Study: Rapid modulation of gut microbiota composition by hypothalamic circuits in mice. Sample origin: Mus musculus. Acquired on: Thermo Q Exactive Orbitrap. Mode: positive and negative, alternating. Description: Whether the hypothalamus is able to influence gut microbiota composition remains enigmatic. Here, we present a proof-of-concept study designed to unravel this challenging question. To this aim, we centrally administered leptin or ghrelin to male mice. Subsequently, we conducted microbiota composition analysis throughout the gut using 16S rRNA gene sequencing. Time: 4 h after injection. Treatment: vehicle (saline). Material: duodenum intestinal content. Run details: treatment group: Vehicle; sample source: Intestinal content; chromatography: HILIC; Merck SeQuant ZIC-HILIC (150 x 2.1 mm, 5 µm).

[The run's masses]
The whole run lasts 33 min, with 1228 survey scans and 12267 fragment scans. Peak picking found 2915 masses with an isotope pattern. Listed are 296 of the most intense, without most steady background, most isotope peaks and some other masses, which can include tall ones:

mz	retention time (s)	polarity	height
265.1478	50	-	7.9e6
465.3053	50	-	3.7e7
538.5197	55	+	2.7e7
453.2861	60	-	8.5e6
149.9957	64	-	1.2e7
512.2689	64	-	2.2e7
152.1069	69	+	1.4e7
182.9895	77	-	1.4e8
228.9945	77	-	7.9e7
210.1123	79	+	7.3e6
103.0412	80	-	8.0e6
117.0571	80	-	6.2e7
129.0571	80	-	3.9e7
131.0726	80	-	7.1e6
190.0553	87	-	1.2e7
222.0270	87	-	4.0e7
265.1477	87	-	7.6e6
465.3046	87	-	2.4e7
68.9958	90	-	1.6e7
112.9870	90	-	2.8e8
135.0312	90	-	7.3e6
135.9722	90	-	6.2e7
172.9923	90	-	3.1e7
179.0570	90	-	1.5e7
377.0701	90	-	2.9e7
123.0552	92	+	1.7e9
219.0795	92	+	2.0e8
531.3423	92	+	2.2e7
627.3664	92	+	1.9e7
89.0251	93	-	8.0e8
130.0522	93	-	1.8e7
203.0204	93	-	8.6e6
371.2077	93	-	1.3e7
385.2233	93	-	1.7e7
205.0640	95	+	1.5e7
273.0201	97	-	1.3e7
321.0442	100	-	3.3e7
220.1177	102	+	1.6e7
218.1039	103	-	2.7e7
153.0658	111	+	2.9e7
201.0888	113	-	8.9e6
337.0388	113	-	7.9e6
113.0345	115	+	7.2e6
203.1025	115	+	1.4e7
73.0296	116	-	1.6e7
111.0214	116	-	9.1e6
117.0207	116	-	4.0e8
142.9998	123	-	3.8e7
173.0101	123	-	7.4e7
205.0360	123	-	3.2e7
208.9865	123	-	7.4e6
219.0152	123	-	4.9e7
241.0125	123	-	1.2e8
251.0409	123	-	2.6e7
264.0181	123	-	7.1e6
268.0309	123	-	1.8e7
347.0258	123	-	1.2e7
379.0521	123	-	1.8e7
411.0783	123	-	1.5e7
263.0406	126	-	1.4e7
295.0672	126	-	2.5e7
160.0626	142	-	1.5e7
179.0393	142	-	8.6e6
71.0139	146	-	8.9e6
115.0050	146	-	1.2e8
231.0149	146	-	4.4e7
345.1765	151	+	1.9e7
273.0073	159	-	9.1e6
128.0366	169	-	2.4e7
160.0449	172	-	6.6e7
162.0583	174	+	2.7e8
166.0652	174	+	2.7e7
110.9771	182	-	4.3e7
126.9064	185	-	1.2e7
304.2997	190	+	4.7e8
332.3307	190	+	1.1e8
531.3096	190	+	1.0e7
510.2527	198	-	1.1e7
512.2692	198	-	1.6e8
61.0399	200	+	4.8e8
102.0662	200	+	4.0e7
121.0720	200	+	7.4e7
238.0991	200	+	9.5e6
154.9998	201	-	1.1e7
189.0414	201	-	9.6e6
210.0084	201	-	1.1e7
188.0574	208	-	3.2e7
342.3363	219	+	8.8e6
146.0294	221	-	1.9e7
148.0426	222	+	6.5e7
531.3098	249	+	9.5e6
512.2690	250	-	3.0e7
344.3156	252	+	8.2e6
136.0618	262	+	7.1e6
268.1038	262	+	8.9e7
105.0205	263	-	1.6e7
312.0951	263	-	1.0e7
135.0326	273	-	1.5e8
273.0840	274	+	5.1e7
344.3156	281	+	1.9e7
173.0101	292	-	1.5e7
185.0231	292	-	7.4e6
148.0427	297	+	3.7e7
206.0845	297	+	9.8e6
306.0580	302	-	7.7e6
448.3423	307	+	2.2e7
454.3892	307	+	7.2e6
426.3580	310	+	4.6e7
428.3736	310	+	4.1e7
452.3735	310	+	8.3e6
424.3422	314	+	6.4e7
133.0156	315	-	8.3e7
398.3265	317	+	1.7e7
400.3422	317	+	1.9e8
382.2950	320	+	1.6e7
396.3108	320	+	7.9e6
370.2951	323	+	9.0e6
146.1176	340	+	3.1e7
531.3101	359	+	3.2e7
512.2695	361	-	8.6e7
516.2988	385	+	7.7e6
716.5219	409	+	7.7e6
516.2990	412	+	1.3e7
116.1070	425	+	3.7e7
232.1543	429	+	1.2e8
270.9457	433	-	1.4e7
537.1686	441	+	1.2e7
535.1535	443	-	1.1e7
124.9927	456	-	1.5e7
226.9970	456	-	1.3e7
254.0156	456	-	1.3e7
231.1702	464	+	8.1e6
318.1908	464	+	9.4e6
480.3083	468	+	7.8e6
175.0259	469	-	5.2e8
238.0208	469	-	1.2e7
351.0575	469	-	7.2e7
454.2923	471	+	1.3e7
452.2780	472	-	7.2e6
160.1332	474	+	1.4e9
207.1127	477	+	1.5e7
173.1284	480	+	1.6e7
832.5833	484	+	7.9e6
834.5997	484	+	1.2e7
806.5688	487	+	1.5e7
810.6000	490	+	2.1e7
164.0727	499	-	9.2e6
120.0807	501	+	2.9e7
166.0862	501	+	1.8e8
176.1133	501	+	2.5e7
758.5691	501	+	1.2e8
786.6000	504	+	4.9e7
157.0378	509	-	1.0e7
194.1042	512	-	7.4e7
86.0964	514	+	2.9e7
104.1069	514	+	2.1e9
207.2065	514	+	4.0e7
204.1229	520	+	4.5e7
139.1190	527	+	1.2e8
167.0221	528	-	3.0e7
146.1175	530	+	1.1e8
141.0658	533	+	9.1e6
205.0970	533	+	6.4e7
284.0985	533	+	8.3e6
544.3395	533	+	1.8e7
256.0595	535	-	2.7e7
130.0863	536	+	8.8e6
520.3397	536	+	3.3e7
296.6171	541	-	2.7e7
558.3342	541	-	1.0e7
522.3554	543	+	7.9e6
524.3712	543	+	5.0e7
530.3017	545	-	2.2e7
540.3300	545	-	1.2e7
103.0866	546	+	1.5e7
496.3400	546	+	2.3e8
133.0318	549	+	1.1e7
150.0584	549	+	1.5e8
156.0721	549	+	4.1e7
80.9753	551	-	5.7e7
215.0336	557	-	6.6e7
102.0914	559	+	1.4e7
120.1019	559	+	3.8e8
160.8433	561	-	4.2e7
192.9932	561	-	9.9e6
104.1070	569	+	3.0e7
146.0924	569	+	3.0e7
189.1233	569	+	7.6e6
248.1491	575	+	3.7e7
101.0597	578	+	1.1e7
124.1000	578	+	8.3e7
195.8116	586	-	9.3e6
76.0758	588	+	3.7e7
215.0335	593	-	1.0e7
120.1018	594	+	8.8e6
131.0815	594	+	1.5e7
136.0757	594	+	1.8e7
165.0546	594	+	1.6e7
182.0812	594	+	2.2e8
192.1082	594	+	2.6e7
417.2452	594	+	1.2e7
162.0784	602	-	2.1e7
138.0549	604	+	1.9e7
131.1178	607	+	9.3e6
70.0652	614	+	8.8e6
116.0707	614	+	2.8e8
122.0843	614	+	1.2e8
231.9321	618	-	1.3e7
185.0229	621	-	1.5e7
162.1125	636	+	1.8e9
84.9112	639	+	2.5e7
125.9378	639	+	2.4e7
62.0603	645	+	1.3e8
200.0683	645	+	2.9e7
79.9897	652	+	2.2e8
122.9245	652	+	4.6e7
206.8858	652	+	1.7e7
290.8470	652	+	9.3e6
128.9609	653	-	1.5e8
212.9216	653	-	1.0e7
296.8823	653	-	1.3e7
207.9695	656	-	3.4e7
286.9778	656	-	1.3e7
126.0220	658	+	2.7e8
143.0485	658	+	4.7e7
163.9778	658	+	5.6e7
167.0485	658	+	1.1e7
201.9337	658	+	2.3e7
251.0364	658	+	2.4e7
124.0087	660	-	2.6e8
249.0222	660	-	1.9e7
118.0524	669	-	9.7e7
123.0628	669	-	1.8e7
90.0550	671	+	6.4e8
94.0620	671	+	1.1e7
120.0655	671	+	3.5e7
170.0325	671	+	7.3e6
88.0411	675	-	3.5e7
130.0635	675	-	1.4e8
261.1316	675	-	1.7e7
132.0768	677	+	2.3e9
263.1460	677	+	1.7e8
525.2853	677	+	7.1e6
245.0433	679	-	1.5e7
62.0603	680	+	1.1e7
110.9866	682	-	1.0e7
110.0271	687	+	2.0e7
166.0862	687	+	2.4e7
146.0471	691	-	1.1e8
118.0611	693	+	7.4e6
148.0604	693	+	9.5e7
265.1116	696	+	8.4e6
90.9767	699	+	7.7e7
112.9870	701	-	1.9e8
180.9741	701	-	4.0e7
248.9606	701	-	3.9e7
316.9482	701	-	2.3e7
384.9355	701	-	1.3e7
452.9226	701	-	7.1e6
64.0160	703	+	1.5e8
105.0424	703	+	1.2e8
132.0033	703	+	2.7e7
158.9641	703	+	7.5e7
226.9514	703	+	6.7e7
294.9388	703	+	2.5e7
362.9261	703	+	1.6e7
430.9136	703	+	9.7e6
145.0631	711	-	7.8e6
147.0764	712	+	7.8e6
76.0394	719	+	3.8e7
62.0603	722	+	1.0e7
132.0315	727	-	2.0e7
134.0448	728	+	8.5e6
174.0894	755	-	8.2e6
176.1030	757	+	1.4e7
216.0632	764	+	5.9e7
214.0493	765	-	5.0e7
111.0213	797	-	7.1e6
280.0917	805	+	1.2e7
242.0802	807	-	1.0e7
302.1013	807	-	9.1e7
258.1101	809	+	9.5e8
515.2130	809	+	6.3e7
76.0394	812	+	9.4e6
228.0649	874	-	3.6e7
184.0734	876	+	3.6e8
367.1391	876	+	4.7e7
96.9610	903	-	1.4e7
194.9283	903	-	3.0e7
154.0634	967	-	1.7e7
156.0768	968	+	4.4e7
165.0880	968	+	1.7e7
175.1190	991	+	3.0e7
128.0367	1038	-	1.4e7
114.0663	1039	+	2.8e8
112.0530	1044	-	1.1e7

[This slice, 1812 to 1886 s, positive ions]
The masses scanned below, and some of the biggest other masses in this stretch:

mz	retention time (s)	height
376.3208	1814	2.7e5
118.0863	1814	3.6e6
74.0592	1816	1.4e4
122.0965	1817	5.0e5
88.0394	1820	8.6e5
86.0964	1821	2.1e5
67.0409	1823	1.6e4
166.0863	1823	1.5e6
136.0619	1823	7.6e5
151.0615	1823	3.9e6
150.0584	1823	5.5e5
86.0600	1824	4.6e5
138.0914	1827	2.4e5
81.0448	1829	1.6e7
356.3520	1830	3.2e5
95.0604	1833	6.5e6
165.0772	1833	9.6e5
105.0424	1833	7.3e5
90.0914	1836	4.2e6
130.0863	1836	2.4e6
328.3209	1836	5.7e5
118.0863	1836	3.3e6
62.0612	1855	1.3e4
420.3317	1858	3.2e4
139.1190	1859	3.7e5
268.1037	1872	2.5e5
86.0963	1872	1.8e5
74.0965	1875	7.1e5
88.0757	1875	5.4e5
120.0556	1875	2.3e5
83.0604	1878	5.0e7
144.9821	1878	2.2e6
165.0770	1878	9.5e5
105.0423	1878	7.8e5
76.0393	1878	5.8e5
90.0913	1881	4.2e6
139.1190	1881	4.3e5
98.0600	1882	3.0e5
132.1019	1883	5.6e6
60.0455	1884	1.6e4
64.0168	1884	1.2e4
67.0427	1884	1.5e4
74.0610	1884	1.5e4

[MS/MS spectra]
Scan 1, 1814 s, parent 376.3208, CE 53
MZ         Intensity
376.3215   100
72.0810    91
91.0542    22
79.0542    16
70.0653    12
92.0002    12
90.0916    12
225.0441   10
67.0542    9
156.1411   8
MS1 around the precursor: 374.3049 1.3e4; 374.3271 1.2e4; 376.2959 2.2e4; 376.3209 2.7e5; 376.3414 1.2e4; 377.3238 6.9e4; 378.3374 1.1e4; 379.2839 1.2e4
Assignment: Ion C24H42NO2+, likely [M+H]+ of C24H41NO2; structure open. Likely class: Fatty Acyls.
Peaks:
376.3215 = C24H42NO2+ precursor
91.0542 = C7H7+
90.0916 = C4H12NO+
79.0542 = C6H7+
72.0810 = C4H10N+
70.0653 = C4H8N+
67.0542 = C5H7+
Chance of each structure for C24H41NO2 [M+H]+:
CCCCCC=CCC=CCC=CCC=CCCCC(=O)OCCN(C)C: 0.46
CCCCCCC#CC1CCCC1CC=CCCCC(=O)OCCN(C)C: 0.09
N-(4-hydroxybutyl)icosa-5,8,11,14-tetraenamide, CCCCCC=CCC=CCC=CCC=CCCCC(=O)NCCCCO: 0.08
not listed: 0.37

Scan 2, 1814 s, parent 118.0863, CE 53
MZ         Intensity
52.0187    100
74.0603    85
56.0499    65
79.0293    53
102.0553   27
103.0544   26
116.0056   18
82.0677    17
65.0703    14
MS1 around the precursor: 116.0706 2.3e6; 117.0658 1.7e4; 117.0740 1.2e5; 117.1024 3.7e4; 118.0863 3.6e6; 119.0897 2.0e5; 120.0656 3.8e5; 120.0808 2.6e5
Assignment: The ion is C5H12NO2+.
Peaks:
102.0553 = C4H8NO2+
74.0603 = C3H8NO+
56.0499 = C3H6N+
52.0187 = C3H2N+

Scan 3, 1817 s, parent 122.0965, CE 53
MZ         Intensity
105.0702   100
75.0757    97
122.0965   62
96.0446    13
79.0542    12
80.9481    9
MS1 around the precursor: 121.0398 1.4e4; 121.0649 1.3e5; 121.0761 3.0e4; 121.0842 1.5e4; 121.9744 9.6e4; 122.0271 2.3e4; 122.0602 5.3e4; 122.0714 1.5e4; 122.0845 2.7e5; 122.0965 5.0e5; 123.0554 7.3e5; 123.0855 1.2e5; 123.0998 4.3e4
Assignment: The ion is C8H12N+.
Peaks:
122.0965 = C8H12N+ precursor
105.0702 = C8H9+
79.0542 = C6H7+

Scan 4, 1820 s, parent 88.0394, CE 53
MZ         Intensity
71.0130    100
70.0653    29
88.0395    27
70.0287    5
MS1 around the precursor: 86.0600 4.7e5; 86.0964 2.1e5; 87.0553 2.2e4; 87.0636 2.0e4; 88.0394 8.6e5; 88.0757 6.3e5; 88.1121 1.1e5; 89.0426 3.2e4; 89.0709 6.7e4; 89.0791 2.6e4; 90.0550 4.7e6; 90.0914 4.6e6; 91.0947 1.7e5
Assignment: The ion is C3H6NO2+.
Peaks:
88.0395 = C3H6NO2+ precursor
71.0130 = C3H3O2+
70.0287 = C3H4NO+

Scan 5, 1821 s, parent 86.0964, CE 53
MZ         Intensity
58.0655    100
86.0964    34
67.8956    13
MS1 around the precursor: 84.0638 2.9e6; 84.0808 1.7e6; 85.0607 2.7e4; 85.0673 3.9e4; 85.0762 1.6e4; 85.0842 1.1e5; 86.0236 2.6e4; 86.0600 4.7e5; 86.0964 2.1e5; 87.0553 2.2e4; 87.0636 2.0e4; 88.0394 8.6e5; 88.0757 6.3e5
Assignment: The ion is C5H12N+. Another ion of the same compound would help confirm this.
Peaks:
86.0964 = C5H12N+ precursor
58.0655 = C3H8N+

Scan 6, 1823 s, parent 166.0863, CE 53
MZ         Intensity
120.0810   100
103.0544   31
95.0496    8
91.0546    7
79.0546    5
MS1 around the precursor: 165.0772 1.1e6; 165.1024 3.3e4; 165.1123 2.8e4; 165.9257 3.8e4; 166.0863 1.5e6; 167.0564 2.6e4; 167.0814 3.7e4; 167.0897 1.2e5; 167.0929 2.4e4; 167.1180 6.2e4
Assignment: Putatively Phenylalanine (C9H11NO2, [M+H]+): NC(Cc1ccccc1)C(=O)O. Compound class: Organic acids and derivatives / Carboxylic acids and derivatives.
Peaks:
120.0810 = C8H10N+ phenylalanine immonium
103.0544 = C8H7+
95.0496 = C6H7O+
91.0546 = C7H7+ benzyl/tropylium
79.0546 = C6H7+ (piece *c1ccccc1)

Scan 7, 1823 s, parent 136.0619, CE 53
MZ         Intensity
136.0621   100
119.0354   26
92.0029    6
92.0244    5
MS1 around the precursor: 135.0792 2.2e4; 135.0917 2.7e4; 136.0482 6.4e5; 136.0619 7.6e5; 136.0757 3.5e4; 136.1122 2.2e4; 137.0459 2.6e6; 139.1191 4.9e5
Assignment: The ion is C5H6N5+.
Peaks:
136.0621 = C5H6N5+ precursor
119.0354 = C5H3N4+
92.0244 = C4H2N3+

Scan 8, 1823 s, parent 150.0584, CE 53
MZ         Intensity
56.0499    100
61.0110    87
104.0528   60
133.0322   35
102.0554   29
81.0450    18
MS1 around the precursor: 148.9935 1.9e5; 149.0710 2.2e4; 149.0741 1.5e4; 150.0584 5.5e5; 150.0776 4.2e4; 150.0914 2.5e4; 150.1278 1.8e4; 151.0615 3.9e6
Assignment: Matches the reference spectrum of Methionine. Formula C5H11NO2S, ion [M+H]+, structure O=C(O)C(N)CCSC. Belongs to Organic acids and derivatives > Carboxylic acids and derivatives.
Peaks:
133.0322 = C5H9O2S+
104.0528 = C4H10NS+
102.0554 = C4H8NO2+
61.0110 = C2H5S+
56.0499 = C3H6N+

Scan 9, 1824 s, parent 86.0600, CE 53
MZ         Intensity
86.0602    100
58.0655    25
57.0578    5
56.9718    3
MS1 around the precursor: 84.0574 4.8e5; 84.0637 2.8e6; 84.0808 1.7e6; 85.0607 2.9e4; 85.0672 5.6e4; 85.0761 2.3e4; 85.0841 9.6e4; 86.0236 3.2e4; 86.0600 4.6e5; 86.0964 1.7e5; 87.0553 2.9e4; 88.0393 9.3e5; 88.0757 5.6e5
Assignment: The ion is C4H8NO+.
Peaks:
86.0602 = C4H8NO+ precursor
58.0655 = C3H8N+

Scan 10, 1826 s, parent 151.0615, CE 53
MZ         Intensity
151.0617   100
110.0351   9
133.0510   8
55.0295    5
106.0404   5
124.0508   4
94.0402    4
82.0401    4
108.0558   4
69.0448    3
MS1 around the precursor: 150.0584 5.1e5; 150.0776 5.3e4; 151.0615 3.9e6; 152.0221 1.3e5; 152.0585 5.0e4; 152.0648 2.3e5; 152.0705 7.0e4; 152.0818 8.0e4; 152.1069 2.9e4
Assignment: The ion is C6H7N4O+. Likely class: Imidazopyrimidines.
Peaks:
151.0617 = C6H7N4O+ precursor
133.0510 = C6H5N4+
124.0508 = C5H6N3O+
110.0351 = C4H4N3O+
108.0558 = C5H6N3+
106.0404 = C5H4N3+
94.0402 = C4H4N3+
82.0401 = C3H4N3+
69.0448 = C3H5N2+
55.0295 = C2H3N2+

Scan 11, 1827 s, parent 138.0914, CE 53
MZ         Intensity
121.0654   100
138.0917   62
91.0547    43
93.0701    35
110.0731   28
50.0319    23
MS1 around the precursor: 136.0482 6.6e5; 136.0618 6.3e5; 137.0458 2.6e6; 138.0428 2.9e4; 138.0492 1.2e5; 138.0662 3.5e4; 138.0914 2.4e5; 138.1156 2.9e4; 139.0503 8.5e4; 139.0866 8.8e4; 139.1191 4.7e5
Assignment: The ion is C8H12NO+.
Peaks:
138.0917 = C8H12NO+ precursor
121.0654 = C8H9O+
93.0701 = C7H9+
91.0547 = C7H7+

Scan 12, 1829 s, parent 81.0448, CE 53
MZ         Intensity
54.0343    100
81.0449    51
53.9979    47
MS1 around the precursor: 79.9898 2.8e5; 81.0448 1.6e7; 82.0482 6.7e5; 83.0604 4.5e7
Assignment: Ion C4H5N2+, likely [M+H]+ of C4H4N2; structure open.
Peaks:
81.0449 = C4H5N2+ precursor
54.0343 = C3H4N+

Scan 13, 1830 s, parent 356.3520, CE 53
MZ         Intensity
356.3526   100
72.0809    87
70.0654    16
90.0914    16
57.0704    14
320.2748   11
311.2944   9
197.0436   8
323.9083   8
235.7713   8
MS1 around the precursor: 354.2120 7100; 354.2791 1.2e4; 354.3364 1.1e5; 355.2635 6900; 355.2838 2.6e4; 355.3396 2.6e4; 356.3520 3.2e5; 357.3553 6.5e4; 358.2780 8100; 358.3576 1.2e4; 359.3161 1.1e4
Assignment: Ion C22H46NO2+, likely [M+H]+ of C22H45NO2; structure open. Likely class: Fatty Acyls.
Peaks:
356.3526 = C22H46NO2+ precursor
311.2944 = C20H39O2+
90.0914 = C4H12NO+
72.0809 = C4H10N+
70.0654 = C4H8N+
57.0704 = C4H9+
Chance of each structure for C22H45NO2 [M+H]+:
2-(dimethylamino)ethyl octadecanoate, CCCCCCCCCCCCCCCCCC(=O)OCCN(C)C: 0.28
1-(dimethylamino)ethyl octadecanoate, CCCCCCCCCCCCCCCCCC(=O)OC(C)N(C)C: 0.04
not listed: 0.68

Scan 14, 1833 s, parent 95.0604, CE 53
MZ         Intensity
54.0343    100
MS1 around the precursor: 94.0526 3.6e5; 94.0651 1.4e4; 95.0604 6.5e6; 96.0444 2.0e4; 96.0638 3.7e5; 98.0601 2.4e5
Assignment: The ion is C5H7N2+.
Peaks:
54.0343 = C3H4N+

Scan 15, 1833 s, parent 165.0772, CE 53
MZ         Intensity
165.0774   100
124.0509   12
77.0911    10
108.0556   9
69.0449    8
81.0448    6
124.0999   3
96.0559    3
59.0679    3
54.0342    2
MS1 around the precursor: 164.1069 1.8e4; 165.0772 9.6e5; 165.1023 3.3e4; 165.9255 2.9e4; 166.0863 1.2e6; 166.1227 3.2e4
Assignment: The ion is C7H9N4O+. Likely class: Imidazopyrimidines.
Peaks:
165.0774 = C7H9N4O+ precursor
124.0509 = C5H6N3O+
108.0556 = C5H6N3+
96.0559 = C4H6N3+
81.0448 = C4H5N2+
69.0449 = C3H5N2+
54.0342 = C3H4N+

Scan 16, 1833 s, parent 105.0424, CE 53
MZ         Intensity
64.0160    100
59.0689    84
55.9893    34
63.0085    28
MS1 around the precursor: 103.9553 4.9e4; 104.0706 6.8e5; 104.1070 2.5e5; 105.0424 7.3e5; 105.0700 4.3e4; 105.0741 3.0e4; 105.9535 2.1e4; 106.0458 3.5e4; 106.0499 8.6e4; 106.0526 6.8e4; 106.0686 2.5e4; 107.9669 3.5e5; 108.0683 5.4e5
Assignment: The ion is C4H6N2Na+. Another ion of the same compound would help confirm this.
Peaks:
64.0160 = C2H3NNa+

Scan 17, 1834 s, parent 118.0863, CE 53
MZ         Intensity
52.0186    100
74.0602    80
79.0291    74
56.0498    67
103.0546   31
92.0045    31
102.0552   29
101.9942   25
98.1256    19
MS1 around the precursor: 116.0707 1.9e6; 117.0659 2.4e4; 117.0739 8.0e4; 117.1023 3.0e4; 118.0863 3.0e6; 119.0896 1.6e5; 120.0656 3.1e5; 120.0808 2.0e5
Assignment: The ion is C5H12NO2+.
Peaks:
102.0552 = C4H8NO2+
74.0602 = C3H8NO+
56.0498 = C3H6N+
52.0186 = C3H2N+

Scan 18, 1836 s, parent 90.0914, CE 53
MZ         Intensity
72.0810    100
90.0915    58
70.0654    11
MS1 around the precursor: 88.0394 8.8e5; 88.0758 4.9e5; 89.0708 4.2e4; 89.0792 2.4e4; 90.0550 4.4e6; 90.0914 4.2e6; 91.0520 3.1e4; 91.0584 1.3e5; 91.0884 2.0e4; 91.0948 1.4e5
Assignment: The ion is C4H12NO+. Likely class: Organonitrogen compounds. Possibly formed in the source.
Peaks:
90.0915 = C4H12NO+ precursor
72.0810 = C4H10N+

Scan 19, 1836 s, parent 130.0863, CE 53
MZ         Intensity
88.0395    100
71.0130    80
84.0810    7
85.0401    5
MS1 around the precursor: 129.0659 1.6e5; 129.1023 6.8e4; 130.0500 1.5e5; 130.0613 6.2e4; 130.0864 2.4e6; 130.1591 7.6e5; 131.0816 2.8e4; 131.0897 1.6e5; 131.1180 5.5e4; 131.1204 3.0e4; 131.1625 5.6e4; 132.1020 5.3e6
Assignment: Ion C6H12NO2+, likely [M+H]+ of C6H11NO2; structure open.
Peaks:
88.0395 = C3H6NO2+
84.0810 = C5H10N+
71.0130 = C3H3O2+
Chance of each structure for C6H11NO2 [M+H]+:
CC(C)NC(=O)C=CO (in silico): 0.09
3-propoxyprop-2-enamide, CCCOC=CC(N)=O: 0.03
3-hydroxy-N-propylprop-2-enamide, CCCNC(=O)C=CO: 0.03
not listed: 0.85

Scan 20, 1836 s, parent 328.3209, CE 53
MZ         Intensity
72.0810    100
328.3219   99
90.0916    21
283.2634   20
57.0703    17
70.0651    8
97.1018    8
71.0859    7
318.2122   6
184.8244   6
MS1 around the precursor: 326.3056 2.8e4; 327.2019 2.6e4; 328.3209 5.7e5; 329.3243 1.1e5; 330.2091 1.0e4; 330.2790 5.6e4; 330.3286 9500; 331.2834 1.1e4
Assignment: Ion C20H42NO2+, likely [M+H]+ of C20H41NO2; structure open. Likely class: Fatty Acyls.
Peaks:
328.3219 = C20H42NO2+ precursor
283.2634 = C18H35O2+
97.1018 = C7H13+
90.0916 = C4H12NO+
72.0810 = C4H10N+
71.0859 = C5H11+
70.0651 = C4H8N+
57.0703 = C4H9+
Chance of each structure for C20H41NO2 [M+H]+:
2-(dimethylamino)ethyl hexadecanoate, CCCCCCCCCCCCCCCC(=O)OCCN(C)C: 0.16
1-(dimethylamino)ethyl hexadecanoate, CCCCCCCCCCCCCCCC(=O)OC(C)N(C)C: 0.09
not listed: 0.75

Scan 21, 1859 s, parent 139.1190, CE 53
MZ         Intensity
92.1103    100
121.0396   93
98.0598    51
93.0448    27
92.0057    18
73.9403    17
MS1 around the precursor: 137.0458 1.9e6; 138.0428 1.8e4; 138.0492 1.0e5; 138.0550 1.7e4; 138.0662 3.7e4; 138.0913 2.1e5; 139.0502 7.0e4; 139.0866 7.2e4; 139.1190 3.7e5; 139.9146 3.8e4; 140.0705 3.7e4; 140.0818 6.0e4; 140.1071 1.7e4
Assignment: Unknown.

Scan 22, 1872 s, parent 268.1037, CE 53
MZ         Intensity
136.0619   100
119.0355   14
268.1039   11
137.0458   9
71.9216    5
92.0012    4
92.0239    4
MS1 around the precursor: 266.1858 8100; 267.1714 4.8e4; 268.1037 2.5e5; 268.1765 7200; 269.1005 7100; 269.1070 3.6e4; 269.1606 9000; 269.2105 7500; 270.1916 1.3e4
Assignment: [M+H]+ of C10H13N5O4, probably Adenosine, Nc1ncnc2c1ncn2C1OC(CO)C(O)C1O. Likely class: Purine nucleosides.
Peaks:
268.1039 = C10H14N5O4+ precursor
137.0458 = C5H5N4O+
136.0619 = C5H6N5+ protonated adenine
119.0355 = C5H3N4+
92.0239 = C4H2N3+
Chance of each structure for C10H13N5O4 [M+H]+:
Adenosine, Nc1ncnc2c1ncn2C1OC(CO)C(O)C1O: 0.84
not listed: 0.16

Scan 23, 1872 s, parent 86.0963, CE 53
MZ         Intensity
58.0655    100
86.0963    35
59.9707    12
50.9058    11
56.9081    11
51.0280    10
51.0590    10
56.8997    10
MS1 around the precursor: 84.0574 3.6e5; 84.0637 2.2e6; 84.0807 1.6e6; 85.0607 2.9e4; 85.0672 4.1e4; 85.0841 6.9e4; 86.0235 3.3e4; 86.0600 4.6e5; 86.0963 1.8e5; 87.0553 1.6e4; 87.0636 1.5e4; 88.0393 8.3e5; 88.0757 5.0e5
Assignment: Ion C5H12N+, likely [M+H]+ of C5H11N; structure open. The spectrum may be mixed.
Peaks:
86.0963 = C5H12N+ precursor
58.0655 = C3H8N+
Chance of each structure for C5H11N [M+H]+:
2-ethyl-2-methylaziridine, CCC1(C)CN1: 0.09
2-ethyl-3-methylaziridine, CCC1NC1C: 0.04
not listed: 0.87

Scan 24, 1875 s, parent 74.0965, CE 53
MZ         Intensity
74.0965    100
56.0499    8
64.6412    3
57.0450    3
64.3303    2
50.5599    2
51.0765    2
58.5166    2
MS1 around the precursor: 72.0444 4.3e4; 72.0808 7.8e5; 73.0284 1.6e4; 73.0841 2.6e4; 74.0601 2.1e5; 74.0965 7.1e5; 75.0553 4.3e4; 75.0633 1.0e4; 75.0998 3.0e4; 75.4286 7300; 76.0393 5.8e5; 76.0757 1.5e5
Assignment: Best ion formula, uncertain: C4H12N+.

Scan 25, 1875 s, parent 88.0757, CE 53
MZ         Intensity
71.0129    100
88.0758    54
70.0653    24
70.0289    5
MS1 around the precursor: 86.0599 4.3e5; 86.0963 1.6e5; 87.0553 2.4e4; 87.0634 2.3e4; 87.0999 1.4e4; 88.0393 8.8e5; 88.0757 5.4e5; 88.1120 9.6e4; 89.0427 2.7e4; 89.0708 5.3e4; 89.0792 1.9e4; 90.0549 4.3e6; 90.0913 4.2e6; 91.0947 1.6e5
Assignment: The ion is C4H10NO+. This scan alone may not settle the call. The spectrum may be mixed.

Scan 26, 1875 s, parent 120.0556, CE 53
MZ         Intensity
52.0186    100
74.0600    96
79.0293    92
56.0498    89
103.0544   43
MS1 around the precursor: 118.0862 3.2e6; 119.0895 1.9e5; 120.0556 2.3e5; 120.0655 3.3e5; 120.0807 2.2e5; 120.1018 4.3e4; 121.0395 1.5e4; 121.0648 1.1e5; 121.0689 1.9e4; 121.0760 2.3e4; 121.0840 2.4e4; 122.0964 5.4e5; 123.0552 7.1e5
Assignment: The ion is C6H6N3+. The spectrum may be mixed.

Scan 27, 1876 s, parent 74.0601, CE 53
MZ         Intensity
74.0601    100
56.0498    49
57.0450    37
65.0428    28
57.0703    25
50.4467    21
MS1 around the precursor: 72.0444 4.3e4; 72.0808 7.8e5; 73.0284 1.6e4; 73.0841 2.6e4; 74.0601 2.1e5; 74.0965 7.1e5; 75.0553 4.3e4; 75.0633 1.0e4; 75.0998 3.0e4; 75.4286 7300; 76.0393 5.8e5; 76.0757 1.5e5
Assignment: Ion C3H8NO+, likely [M+H]+ of C3H7NO; structure open. The spectrum may be mixed.

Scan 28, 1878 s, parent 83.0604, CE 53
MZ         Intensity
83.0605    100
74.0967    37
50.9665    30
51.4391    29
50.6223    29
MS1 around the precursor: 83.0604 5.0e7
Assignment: The ion is C4H7N2+. This scan alone may not settle the call. Some main peaks are unassigned, so the spectrum may be mixed.

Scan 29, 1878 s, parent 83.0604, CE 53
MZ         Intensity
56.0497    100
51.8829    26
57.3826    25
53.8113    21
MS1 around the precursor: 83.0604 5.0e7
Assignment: Tentatively Fomepizole, Cc1cn[nH]c1 (C4H6N2, [M+H]+). This scan alone may not settle the call.
Peaks:
56.0497 = C3H6N+
Chance of each structure for C4H6N2 [M+H]+:
Fomepizole, Cc1cn[nH]c1: 0.60
4-methylimidazole, Cc1cnc[nH]1: 0.08
not listed: 0.32

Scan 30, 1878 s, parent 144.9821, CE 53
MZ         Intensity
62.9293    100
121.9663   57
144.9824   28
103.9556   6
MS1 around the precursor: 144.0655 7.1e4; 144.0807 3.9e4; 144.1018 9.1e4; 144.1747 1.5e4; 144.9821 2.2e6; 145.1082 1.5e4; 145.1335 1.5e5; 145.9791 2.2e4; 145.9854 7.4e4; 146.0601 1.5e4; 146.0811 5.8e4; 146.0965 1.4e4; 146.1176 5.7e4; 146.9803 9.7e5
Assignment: Reads as inorganic or metal-containing ion.

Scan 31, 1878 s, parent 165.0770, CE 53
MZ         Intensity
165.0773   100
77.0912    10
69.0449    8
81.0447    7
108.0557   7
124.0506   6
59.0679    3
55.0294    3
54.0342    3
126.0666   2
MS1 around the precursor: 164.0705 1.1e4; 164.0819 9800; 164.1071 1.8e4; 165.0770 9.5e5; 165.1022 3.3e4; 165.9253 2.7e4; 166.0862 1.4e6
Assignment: Best ion formula, uncertain: C7H9N4O+. Likely class: Imidazopyrimidines.
Peaks:
165.0773 = C7H9N4O+ precursor
126.0666 = C5H8N3O+
124.0506 = C5H6N3O+
108.0557 = C5H6N3+
81.0447 = C4H5N2+
69.0449 = C3H5N2+
55.0294 = C2H3N2+
54.0342 = C3H4N+

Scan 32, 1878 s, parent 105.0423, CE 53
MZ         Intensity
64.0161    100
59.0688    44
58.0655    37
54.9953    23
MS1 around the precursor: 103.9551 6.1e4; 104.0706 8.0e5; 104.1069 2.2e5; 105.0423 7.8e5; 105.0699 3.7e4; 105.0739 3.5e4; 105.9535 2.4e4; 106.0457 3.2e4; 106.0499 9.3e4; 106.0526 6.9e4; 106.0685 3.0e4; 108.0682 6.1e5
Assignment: Best ion formula, uncertain: C4H6N2Na+.

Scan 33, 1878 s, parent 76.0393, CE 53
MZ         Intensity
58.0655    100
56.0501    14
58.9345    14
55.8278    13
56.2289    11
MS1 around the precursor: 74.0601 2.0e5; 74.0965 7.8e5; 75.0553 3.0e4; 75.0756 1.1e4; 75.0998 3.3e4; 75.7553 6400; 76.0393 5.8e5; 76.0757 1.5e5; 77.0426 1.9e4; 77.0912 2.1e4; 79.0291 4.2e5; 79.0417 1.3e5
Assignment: Best ion formula, uncertain: C2H6NO2+. Some main peaks are unassigned, so the spectrum may be mixed.

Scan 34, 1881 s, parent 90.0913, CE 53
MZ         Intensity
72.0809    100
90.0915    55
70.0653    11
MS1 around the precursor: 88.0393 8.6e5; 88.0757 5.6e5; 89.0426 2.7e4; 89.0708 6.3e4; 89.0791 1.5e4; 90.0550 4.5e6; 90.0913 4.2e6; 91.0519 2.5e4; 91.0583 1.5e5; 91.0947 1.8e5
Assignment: [M+H]+ of C4H11NO, probably Dimethylethanolamine, CN(C)CCO. Likely class: Organonitrogen compounds. The spectrum may be mixed.
Peaks:
90.0915 = C4H12NO+ precursor
72.0809 = C4H10N+
Chance of each structure for C4H11NO [M+H]+:
Dimethylethanolamine, CN(C)CCO: 0.77
not listed: 0.23

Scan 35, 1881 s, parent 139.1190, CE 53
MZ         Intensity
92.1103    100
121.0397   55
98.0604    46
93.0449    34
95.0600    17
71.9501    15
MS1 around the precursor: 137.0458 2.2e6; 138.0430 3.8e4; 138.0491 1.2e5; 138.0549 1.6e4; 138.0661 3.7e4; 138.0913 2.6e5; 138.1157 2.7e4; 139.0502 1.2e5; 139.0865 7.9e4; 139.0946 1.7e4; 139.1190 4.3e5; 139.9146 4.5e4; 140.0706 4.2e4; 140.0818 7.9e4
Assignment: Not annotated.

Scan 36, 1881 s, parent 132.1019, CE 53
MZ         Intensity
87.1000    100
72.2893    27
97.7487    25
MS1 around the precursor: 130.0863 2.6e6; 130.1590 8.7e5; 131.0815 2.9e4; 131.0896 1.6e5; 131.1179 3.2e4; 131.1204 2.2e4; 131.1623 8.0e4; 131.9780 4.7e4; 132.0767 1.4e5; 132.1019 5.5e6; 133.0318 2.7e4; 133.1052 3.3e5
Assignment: The ion is C6H14NO2+. This scan alone may not settle the call. Some main peaks are unassigned, so the spectrum may be mixed.

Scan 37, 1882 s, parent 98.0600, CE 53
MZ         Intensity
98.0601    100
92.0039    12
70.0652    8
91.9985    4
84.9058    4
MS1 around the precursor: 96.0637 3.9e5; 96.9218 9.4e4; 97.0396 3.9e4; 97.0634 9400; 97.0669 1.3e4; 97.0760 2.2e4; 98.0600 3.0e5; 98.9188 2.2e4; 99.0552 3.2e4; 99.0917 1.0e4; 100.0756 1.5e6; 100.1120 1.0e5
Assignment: Best ion formula, uncertain: C5H8NO+.

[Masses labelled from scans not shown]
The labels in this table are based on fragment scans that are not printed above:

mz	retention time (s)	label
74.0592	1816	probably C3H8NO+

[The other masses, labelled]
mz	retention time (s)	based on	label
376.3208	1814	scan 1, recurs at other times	probably C24H41NO2 [M+H]+ (perhaps background, or a peak's tail)
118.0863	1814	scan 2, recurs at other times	C5H12NO2+ (perhaps background, or a peak's tail)
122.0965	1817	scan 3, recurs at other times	C8H12N+ (perhaps background, or a peak's tail)
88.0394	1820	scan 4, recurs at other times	C3H6NO2+ (perhaps background, or a peak's tail)
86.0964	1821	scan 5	probably C5H12N+
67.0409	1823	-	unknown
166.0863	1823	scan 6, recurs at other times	putatively Phenylalanine, C9H11NO2 [M+H]+ (perhaps background, or a peak's tail)
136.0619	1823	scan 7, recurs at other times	C5H6N5+ (perhaps background, or a peak's tail)
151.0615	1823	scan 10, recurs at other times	C6H7N4O+ (perhaps background, or a peak's tail)
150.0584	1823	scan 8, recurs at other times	putatively Methionine, C5H11NO2S [M+H]+ (perhaps background, or a peak's tail)
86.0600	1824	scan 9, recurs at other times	C4H8NO+ (perhaps background, or a peak's tail)
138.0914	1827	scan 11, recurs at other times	C8H12NO+ (perhaps background, or a peak's tail)
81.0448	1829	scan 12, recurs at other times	probably C4H4N2 [M+H]+ (perhaps background, or a peak's tail)
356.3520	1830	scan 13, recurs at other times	probably C22H45NO2 [M+H]+ (perhaps background, or a peak's tail)
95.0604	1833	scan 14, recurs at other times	C5H7N2+ (perhaps background, or a peak's tail)
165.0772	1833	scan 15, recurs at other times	C7H9N4O+ (perhaps background, or a peak's tail)
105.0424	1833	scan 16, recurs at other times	probably C4H6N2Na+ (perhaps background, or a peak's tail)
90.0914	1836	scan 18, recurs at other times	C4H12NO+ (perhaps background, or a peak's tail)
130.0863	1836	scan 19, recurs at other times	probably C6H11NO2 [M+H]+ (perhaps background, or a peak's tail)
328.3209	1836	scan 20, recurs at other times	probably C20H41NO2 [M+H]+ (perhaps background, or a peak's tail)
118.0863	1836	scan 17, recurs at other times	C5H12NO2+ (perhaps background, or a peak's tail)
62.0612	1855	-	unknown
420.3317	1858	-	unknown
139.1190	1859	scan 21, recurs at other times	unknown (perhaps background, or a peak's tail)
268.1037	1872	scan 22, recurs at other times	likely Adenosine, C10H13N5O4 [M+H]+ (perhaps background, or a peak's tail)
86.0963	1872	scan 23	probably C5H11N [M+H]+ (the spectrum may be mixed)
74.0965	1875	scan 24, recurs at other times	tentatively C4H12N+ (perhaps background, or a peak's tail)
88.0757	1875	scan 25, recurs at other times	probably C4H10NO+ (the spectrum may be mixed) (perhaps background, or a peak's tail)
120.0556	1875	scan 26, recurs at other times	probably C6H6N3+ (the spectrum may be mixed) (perhaps background, or a peak's tail)
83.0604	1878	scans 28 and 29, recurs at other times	tentatively Fomepizole, C4H6N2 [M+H]+ (perhaps background, or a peak's tail)
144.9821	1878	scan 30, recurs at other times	probably an inorganic or metal-containing ion (perhaps background, or a peak's tail)
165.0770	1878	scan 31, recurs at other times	tentatively C7H9N4O+ (perhaps background, or a peak's tail)
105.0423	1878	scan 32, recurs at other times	tentatively C4H6N2Na+ (perhaps background, or a peak's tail)
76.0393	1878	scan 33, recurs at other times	tentatively C2H6NO2+ (the spectrum may be mixed) (perhaps background, or a peak's tail)
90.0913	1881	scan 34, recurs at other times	likely Dimethylethanolamine, C4H11NO [M+H]+ (the spectrum may be mixed) (perhaps background, or a peak's tail)
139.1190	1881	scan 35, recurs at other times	unknown (perhaps background, or a peak's tail)
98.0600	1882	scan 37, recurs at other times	tentatively C5H8NO+ (perhaps background, or a peak's tail)
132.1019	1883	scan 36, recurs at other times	probably C6H14NO2+ (the spectrum may be mixed) (perhaps background, or a peak's tail)
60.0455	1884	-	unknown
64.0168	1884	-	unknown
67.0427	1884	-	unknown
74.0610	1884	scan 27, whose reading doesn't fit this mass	unknown